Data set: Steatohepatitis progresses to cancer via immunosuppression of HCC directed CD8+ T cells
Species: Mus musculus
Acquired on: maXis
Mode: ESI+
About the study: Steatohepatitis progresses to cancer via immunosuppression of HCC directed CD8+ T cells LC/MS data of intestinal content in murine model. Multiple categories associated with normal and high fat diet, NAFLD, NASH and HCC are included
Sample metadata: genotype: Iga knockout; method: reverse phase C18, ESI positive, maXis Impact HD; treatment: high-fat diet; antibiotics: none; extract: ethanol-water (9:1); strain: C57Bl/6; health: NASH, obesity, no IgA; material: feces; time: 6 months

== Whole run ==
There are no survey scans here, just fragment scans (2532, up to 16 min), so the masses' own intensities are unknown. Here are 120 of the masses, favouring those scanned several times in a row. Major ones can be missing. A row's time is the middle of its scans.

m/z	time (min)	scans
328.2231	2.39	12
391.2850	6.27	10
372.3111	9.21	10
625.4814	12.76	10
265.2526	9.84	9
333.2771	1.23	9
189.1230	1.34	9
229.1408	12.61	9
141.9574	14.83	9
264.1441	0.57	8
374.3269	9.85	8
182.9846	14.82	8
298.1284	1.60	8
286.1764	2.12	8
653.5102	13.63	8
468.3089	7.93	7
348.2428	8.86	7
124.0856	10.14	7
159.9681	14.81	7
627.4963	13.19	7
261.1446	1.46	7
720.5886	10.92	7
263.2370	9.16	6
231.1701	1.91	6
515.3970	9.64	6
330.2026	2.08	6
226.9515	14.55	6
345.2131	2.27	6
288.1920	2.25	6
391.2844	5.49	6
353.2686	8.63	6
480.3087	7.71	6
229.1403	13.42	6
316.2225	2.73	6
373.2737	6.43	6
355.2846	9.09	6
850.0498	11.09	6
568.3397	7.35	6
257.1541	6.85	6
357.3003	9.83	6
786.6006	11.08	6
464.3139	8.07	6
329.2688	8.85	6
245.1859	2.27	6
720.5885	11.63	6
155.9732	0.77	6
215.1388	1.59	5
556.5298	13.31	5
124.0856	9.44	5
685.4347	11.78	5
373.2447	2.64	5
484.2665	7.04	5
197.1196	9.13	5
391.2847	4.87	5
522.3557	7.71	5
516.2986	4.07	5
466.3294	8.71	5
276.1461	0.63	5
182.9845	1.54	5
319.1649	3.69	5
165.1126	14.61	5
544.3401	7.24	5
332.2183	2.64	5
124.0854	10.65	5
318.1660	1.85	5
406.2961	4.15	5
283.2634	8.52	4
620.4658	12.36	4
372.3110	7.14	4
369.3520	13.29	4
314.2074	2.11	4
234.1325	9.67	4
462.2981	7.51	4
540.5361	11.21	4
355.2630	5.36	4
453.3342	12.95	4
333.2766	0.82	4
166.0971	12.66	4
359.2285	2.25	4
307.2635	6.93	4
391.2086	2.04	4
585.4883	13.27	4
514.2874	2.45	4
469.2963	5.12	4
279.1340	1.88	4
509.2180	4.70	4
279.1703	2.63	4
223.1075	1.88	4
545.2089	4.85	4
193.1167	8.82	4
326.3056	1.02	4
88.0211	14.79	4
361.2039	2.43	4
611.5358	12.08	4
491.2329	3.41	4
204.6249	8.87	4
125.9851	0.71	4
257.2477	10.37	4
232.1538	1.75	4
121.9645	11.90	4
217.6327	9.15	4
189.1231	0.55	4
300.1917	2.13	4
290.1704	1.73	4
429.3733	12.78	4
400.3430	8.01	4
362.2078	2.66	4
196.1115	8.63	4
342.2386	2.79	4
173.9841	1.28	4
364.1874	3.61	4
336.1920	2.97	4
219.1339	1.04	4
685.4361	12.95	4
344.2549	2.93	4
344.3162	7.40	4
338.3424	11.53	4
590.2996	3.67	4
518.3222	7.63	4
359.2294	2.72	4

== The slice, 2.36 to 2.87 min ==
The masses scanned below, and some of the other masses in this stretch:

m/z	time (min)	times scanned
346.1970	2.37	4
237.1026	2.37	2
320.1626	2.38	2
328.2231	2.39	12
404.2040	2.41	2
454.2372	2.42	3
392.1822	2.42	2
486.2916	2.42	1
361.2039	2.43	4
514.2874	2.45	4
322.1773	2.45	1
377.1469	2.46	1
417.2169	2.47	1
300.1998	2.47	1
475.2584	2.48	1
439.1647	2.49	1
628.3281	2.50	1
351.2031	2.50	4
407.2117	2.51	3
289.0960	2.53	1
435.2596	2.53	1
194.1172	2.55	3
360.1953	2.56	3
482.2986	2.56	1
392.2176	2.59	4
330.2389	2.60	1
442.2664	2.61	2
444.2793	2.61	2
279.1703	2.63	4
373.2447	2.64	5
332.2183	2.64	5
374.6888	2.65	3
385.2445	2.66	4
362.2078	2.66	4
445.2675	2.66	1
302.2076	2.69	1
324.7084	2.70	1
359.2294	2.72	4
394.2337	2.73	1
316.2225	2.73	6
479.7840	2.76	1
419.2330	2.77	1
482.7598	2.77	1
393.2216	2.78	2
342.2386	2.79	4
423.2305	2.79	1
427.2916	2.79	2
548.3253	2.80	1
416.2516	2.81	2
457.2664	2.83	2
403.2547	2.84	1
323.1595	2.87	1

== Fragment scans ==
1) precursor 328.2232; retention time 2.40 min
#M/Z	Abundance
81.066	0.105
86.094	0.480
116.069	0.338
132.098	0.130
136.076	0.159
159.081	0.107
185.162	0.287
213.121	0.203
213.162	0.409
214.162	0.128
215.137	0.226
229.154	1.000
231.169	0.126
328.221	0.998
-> Likely formula C16H29N3O4 ([M+H]+, ion C16H30N3O4+).

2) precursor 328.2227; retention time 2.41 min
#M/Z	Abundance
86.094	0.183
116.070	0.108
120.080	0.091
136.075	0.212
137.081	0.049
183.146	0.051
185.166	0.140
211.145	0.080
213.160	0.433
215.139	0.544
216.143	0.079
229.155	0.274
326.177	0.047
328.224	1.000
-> Small ions: 136.075 C8H10NO+, 120.080 C8H10N+, 116.070 C5H10NO2+. Often a marker: 136.075 (tyrosine immonium), 120.080 (phenylalanine immonium); isomers are possible.

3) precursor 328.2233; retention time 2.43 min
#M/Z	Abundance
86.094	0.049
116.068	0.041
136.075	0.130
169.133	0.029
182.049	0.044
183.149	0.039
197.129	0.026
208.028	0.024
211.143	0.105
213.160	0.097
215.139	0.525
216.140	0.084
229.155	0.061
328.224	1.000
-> Tentatively Ile-Pro-Val, CCC(C)C(N)C(=O)N1CCCC1C(=O)NC(C(=O)O)C(C)C or a related isomer (C16H29N3O4, [M+H]+).
Peaks:
136.075 C8H10NO+
169.133 C9H17N2O+
183.149 C10H19N2O+
211.143 C11H19N2O2+
213.160 C11H21N2O2+
215.139 C10H19N2O3+
229.155 C11H21N2O3+
328.224 precursor
Ranked candidates for C16H29N3O4 [M+H]+:
Ile-Pro-Val, CCC(C)C(N)C(=O)N1CCCC1C(=O)NC(C(=O)O)C(C)C 0.14
Leu-Pro-Val, CC(C)CC(N)C(=O)N1CCCC1C(=O)NC(C(=O)O)C(C)C 0.06
Leu-Val-Pro, CC(C)CC(N)C(=O)NC(C(=O)N1CCCC1C(=O)O)C(C)C 0.03
none of these 0.77

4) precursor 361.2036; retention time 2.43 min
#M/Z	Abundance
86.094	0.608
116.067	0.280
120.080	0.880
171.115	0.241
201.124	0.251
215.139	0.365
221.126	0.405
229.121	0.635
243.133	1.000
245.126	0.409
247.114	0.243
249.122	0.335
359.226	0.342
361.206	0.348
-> Small ions: 120.080 C8H10N+. Often a marker: 120.080 (phenylalanine immonium); isomers are possible.

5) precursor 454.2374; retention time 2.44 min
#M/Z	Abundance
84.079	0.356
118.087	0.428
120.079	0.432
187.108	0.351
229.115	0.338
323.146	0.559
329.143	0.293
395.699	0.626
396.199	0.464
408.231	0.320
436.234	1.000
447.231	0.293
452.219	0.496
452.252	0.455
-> Neutral losses: CH2O2 to 408.231.

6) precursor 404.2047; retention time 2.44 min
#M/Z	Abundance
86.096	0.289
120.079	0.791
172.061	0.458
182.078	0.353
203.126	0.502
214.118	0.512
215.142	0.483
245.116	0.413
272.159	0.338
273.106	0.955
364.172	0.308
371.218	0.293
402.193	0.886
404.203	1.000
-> Small ions: 86.096 C5H12N+. Often a marker: 86.096 (leucine or isoleucine immonium); isomers are possible.

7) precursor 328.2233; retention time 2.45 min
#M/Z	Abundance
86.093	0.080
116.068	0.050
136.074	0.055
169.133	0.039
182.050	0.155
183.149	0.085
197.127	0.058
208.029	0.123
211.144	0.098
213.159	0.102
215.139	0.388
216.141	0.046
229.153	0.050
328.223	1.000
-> Tentatively Ile-Pro-Val, CCC(C)C(N)C(=O)N1CCCC1C(=O)NC(C(=O)O)C(C)C or a related isomer (C16H29N3O4, [M+H]+).
Peaks:
169.133 C9H17N2O+
183.149 C10H19N2O+
197.127 C10H17N2O2+
211.144 C11H19N2O2+
213.159 C11H21N2O2+
215.139 C10H19N2O3+
229.153 C11H21N2O3+
328.223 precursor
Ranked candidates for C16H29N3O4 [M+H]+:
Ile-Pro-Val, CCC(C)C(N)C(=O)N1CCCC1C(=O)NC(C(=O)O)C(C)C 0.14
Leu-Pro-Val, CC(C)CC(N)C(=O)N1CCCC1C(=O)NC(C(=O)O)C(C)C 0.06
Leu-Val-Pro, CC(C)CC(N)C(=O)NC(C(=O)N1CCCC1C(=O)O)C(C)C 0.03
none of these 0.77

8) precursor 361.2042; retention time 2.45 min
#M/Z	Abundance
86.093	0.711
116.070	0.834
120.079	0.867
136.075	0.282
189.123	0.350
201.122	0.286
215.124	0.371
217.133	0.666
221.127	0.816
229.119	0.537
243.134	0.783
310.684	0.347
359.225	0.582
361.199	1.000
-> Small ions: 136.075 C8H10NO+, 116.070 C5H10NO2+. Often a marker: 136.075 (tyrosine immonium); isomers are possible.

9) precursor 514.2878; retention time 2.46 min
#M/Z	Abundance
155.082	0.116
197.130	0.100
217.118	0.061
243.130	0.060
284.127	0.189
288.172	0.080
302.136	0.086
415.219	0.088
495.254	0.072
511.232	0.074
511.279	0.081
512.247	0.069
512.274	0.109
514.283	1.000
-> Composition C23H40N5O8+; not identified further. This scan alone may not settle the call.

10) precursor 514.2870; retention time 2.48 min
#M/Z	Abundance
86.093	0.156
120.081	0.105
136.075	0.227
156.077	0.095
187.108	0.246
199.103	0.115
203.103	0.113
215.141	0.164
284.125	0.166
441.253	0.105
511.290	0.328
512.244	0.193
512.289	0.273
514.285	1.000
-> Composition C23H40N5O8+; not identified further. This scan alone may not settle the call.

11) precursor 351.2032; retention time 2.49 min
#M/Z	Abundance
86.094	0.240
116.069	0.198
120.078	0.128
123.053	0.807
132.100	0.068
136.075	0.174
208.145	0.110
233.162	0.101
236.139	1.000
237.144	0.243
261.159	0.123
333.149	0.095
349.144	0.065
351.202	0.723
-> Likely formula C17H26N4O4 ([M+H]+, ion C17H27N4O4+). This scan alone may not settle the call.
Peaks:
136.075 C8H10NO+
208.145 C13H20O2+•
236.139 C12H18N3O2+
261.159 C15H21N2O2+
351.202 precursor

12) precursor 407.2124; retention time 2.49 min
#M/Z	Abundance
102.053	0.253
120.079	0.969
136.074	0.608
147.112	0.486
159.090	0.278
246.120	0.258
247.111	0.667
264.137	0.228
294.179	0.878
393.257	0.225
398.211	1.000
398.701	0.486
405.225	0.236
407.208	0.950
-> Small ions: 159.090 C10H11N2+, 147.112 C6H15N2O2+. Often a marker: 159.090 (tryptophan immonium); isomers are possible.

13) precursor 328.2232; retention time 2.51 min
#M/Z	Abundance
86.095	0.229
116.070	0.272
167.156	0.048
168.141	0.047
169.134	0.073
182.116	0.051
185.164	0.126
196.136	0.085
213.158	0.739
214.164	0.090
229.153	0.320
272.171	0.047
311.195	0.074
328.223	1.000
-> Likely formula C16H29N3O4 ([M+H]+, ion C16H30N3O4+).
Peaks:
116.070 C5H10NO2+
182.116 C10H16NO2+
185.164 C10H21N2O+
213.158 C11H21N2O2+
229.153 C11H21N2O3+
311.195 C16H27N2O4+
328.223 precursor
Ranked candidates for C16H29N3O4 [M+H]+:
Leu-Val-Pro, CC(C)CC(N)C(=O)NC(C(=O)N1CCCC1C(=O)O)C(C)C 0.06
Ile-Val-Pro, CCC(C)C(N)C(=O)NC(C(=O)N1CCCC1C(=O)O)C(C)C 0.04
Val-Leu-Pro, CC(C)CC(NC(=O)C(N)C(C)C)C(=O)N1CCCC1C(=O)O 0.03
none of these 0.87

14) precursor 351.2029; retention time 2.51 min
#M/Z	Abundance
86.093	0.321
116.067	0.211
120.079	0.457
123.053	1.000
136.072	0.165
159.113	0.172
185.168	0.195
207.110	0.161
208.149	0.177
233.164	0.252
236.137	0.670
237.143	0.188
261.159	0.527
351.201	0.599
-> Composition C17H27N4O4+; not identified further. This scan alone may not settle the call.

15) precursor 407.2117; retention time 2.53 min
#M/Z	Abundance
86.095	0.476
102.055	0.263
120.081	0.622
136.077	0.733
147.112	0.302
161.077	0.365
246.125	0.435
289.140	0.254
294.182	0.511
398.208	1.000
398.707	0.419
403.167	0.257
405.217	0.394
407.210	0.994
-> Small ions: 147.112 C6H15N2O2+, 102.055 C4H8NO2+.

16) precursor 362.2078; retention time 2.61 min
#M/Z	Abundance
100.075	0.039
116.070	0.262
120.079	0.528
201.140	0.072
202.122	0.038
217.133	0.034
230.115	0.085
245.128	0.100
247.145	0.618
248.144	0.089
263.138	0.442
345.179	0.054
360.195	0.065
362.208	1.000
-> Composition C19H28N3O4+; not identified further. This scan alone may not settle the call.

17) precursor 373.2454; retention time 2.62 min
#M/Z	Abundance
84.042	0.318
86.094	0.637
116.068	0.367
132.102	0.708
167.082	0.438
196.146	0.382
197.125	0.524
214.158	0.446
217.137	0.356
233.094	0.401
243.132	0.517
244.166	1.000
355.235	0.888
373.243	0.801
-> Tentative composition C17H33N4O5+. This scan alone may not settle the call.

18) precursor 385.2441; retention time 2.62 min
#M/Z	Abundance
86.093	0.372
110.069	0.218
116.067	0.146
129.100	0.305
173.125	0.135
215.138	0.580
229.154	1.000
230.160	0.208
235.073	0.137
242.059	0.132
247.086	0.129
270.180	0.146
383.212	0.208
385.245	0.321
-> Tentative composition C18H33N4O5+.

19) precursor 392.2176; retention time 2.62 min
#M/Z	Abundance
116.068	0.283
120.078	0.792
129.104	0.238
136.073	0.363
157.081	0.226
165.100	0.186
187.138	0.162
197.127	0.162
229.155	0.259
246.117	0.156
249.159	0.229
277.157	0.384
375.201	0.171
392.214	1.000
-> Composition C20H30N3O5+; not identified further. This scan alone may not settle the call.

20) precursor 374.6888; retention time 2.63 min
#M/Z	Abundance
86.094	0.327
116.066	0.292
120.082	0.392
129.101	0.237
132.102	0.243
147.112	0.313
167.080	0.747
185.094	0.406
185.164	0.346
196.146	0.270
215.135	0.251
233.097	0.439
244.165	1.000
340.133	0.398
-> Small ions: 147.112 C6H15N2O2+.

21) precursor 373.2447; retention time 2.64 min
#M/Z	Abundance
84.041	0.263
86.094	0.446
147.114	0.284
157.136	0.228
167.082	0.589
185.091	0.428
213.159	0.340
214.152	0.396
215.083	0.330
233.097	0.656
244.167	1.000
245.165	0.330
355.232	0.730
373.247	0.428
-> Tentative composition C17H33N4O5+. This scan alone may not settle the call.

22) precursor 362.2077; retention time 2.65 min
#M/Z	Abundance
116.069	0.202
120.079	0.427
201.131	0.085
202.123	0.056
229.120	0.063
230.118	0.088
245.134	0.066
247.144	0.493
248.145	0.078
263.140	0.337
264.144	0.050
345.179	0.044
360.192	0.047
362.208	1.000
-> Likely formula C19H27N3O4 ([M+H]+, ion C19H28N3O4+). This scan alone may not settle the call.
Peaks:
116.069 C5H10NO2+
120.079 C8H10N+
247.144 C14H19N2O2+
263.140 C17H17N3+•
345.179 C19H25N2O4+
362.208 precursor

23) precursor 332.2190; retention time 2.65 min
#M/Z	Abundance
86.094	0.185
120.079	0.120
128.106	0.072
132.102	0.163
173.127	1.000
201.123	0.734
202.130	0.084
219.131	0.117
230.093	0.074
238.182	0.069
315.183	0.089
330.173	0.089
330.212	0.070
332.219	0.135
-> Likely formula C15H29N3O5 ([M+H]+, ion C15H30N3O5+). This scan alone may not settle the call.
Peaks:
128.106 C7H14NO+
132.102 C6H14NO2+
173.127 C8H17N2O2+
201.123 C9H17N2O3+
332.219 precursor

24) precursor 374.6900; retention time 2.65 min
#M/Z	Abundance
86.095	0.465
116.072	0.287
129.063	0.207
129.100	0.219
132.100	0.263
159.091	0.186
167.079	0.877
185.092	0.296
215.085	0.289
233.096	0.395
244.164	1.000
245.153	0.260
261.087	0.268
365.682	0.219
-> Small ions: 159.091 C10H11N2+. Often a marker: 159.091 (tryptophan immonium); isomers are possible.

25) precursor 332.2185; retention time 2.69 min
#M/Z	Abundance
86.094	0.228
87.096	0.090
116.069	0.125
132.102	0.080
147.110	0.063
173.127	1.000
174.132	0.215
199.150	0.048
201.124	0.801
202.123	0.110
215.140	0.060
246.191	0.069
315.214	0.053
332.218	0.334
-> Composition C15H30N3O5+; not identified further. This scan alone may not settle the call.

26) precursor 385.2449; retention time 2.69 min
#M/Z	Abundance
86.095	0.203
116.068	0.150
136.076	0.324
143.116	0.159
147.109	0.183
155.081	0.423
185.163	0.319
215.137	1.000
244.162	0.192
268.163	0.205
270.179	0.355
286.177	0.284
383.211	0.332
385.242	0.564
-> Tentative composition C18H33N4O5+. This scan alone may not settle the call.
Peaks:
136.076 C8H10NO+
143.116 C7H15N2O+
155.081 C7H11N2O2+
185.163 C10H21N2O+
215.137 C10H19N2O3+
268.163 C13H22N3O3+
270.179 C13H24N3O3+
385.242 precursor

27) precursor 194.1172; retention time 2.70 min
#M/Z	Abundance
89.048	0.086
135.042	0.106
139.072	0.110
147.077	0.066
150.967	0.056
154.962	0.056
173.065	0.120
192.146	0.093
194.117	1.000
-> Tentative composition C11H16NO2+.

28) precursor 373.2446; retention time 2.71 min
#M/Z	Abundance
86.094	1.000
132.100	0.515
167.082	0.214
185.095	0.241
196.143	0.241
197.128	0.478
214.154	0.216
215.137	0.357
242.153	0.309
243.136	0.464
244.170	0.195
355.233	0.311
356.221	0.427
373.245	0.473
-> Likely formula C17H32N4O5 ([M+H]+, ion C17H33N4O5+).
Peaks:
185.095 C13H13O+
196.143 C10H18N3O+
197.128 C10H17N2O2+
214.154 C10H20N3O2+
242.153 C16H20NO+
244.170 C16H22NO+
355.233 C17H31N4O4+
373.245 precursor

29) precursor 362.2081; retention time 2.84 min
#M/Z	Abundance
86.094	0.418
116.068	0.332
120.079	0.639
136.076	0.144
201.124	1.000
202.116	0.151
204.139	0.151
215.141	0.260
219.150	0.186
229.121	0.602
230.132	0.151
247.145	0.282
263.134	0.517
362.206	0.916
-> Tentative composition C19H28N3O4+.

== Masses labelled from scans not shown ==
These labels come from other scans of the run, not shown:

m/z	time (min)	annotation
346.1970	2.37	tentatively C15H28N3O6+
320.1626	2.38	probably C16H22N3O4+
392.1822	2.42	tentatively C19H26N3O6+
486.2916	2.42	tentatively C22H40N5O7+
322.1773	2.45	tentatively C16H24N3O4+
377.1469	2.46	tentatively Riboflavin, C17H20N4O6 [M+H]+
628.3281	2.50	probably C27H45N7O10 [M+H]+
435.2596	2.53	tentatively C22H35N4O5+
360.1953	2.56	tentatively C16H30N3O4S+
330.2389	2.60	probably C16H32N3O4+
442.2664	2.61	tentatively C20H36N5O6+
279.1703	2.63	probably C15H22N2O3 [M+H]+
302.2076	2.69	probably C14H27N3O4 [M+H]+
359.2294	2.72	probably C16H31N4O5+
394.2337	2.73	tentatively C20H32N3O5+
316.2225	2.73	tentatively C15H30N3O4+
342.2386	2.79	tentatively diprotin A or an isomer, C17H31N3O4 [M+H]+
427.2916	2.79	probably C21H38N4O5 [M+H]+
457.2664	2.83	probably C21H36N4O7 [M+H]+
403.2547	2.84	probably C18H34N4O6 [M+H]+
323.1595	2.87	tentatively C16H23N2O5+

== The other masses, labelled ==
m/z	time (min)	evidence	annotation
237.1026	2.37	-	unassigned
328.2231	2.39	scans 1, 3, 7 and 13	tentatively Ile-Pro-Val or an isomer, C16H29N3O4 [M+H]+
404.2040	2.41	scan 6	unassigned
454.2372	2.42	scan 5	unassigned
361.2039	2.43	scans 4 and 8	unassigned
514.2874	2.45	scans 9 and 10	probably C23H40N5O8+
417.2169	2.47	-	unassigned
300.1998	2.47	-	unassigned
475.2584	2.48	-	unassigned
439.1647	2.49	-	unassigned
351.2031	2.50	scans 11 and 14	probably C17H26N4O4 [M+H]+
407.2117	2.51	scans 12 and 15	unassigned
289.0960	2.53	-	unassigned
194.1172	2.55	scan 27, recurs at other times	tentatively C11H16NO2+ (perhaps background, or a peak's tail)
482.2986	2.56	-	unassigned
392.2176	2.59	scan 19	probably C20H30N3O5+
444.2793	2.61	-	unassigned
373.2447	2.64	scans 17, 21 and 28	probably C17H32N4O5 [M+H]+
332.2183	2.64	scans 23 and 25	probably C15H29N3O5 [M+H]+
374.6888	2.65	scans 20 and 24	unassigned
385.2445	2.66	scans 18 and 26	tentatively C18H33N4O5+
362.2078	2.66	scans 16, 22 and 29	probably C19H27N3O4 [M+H]+
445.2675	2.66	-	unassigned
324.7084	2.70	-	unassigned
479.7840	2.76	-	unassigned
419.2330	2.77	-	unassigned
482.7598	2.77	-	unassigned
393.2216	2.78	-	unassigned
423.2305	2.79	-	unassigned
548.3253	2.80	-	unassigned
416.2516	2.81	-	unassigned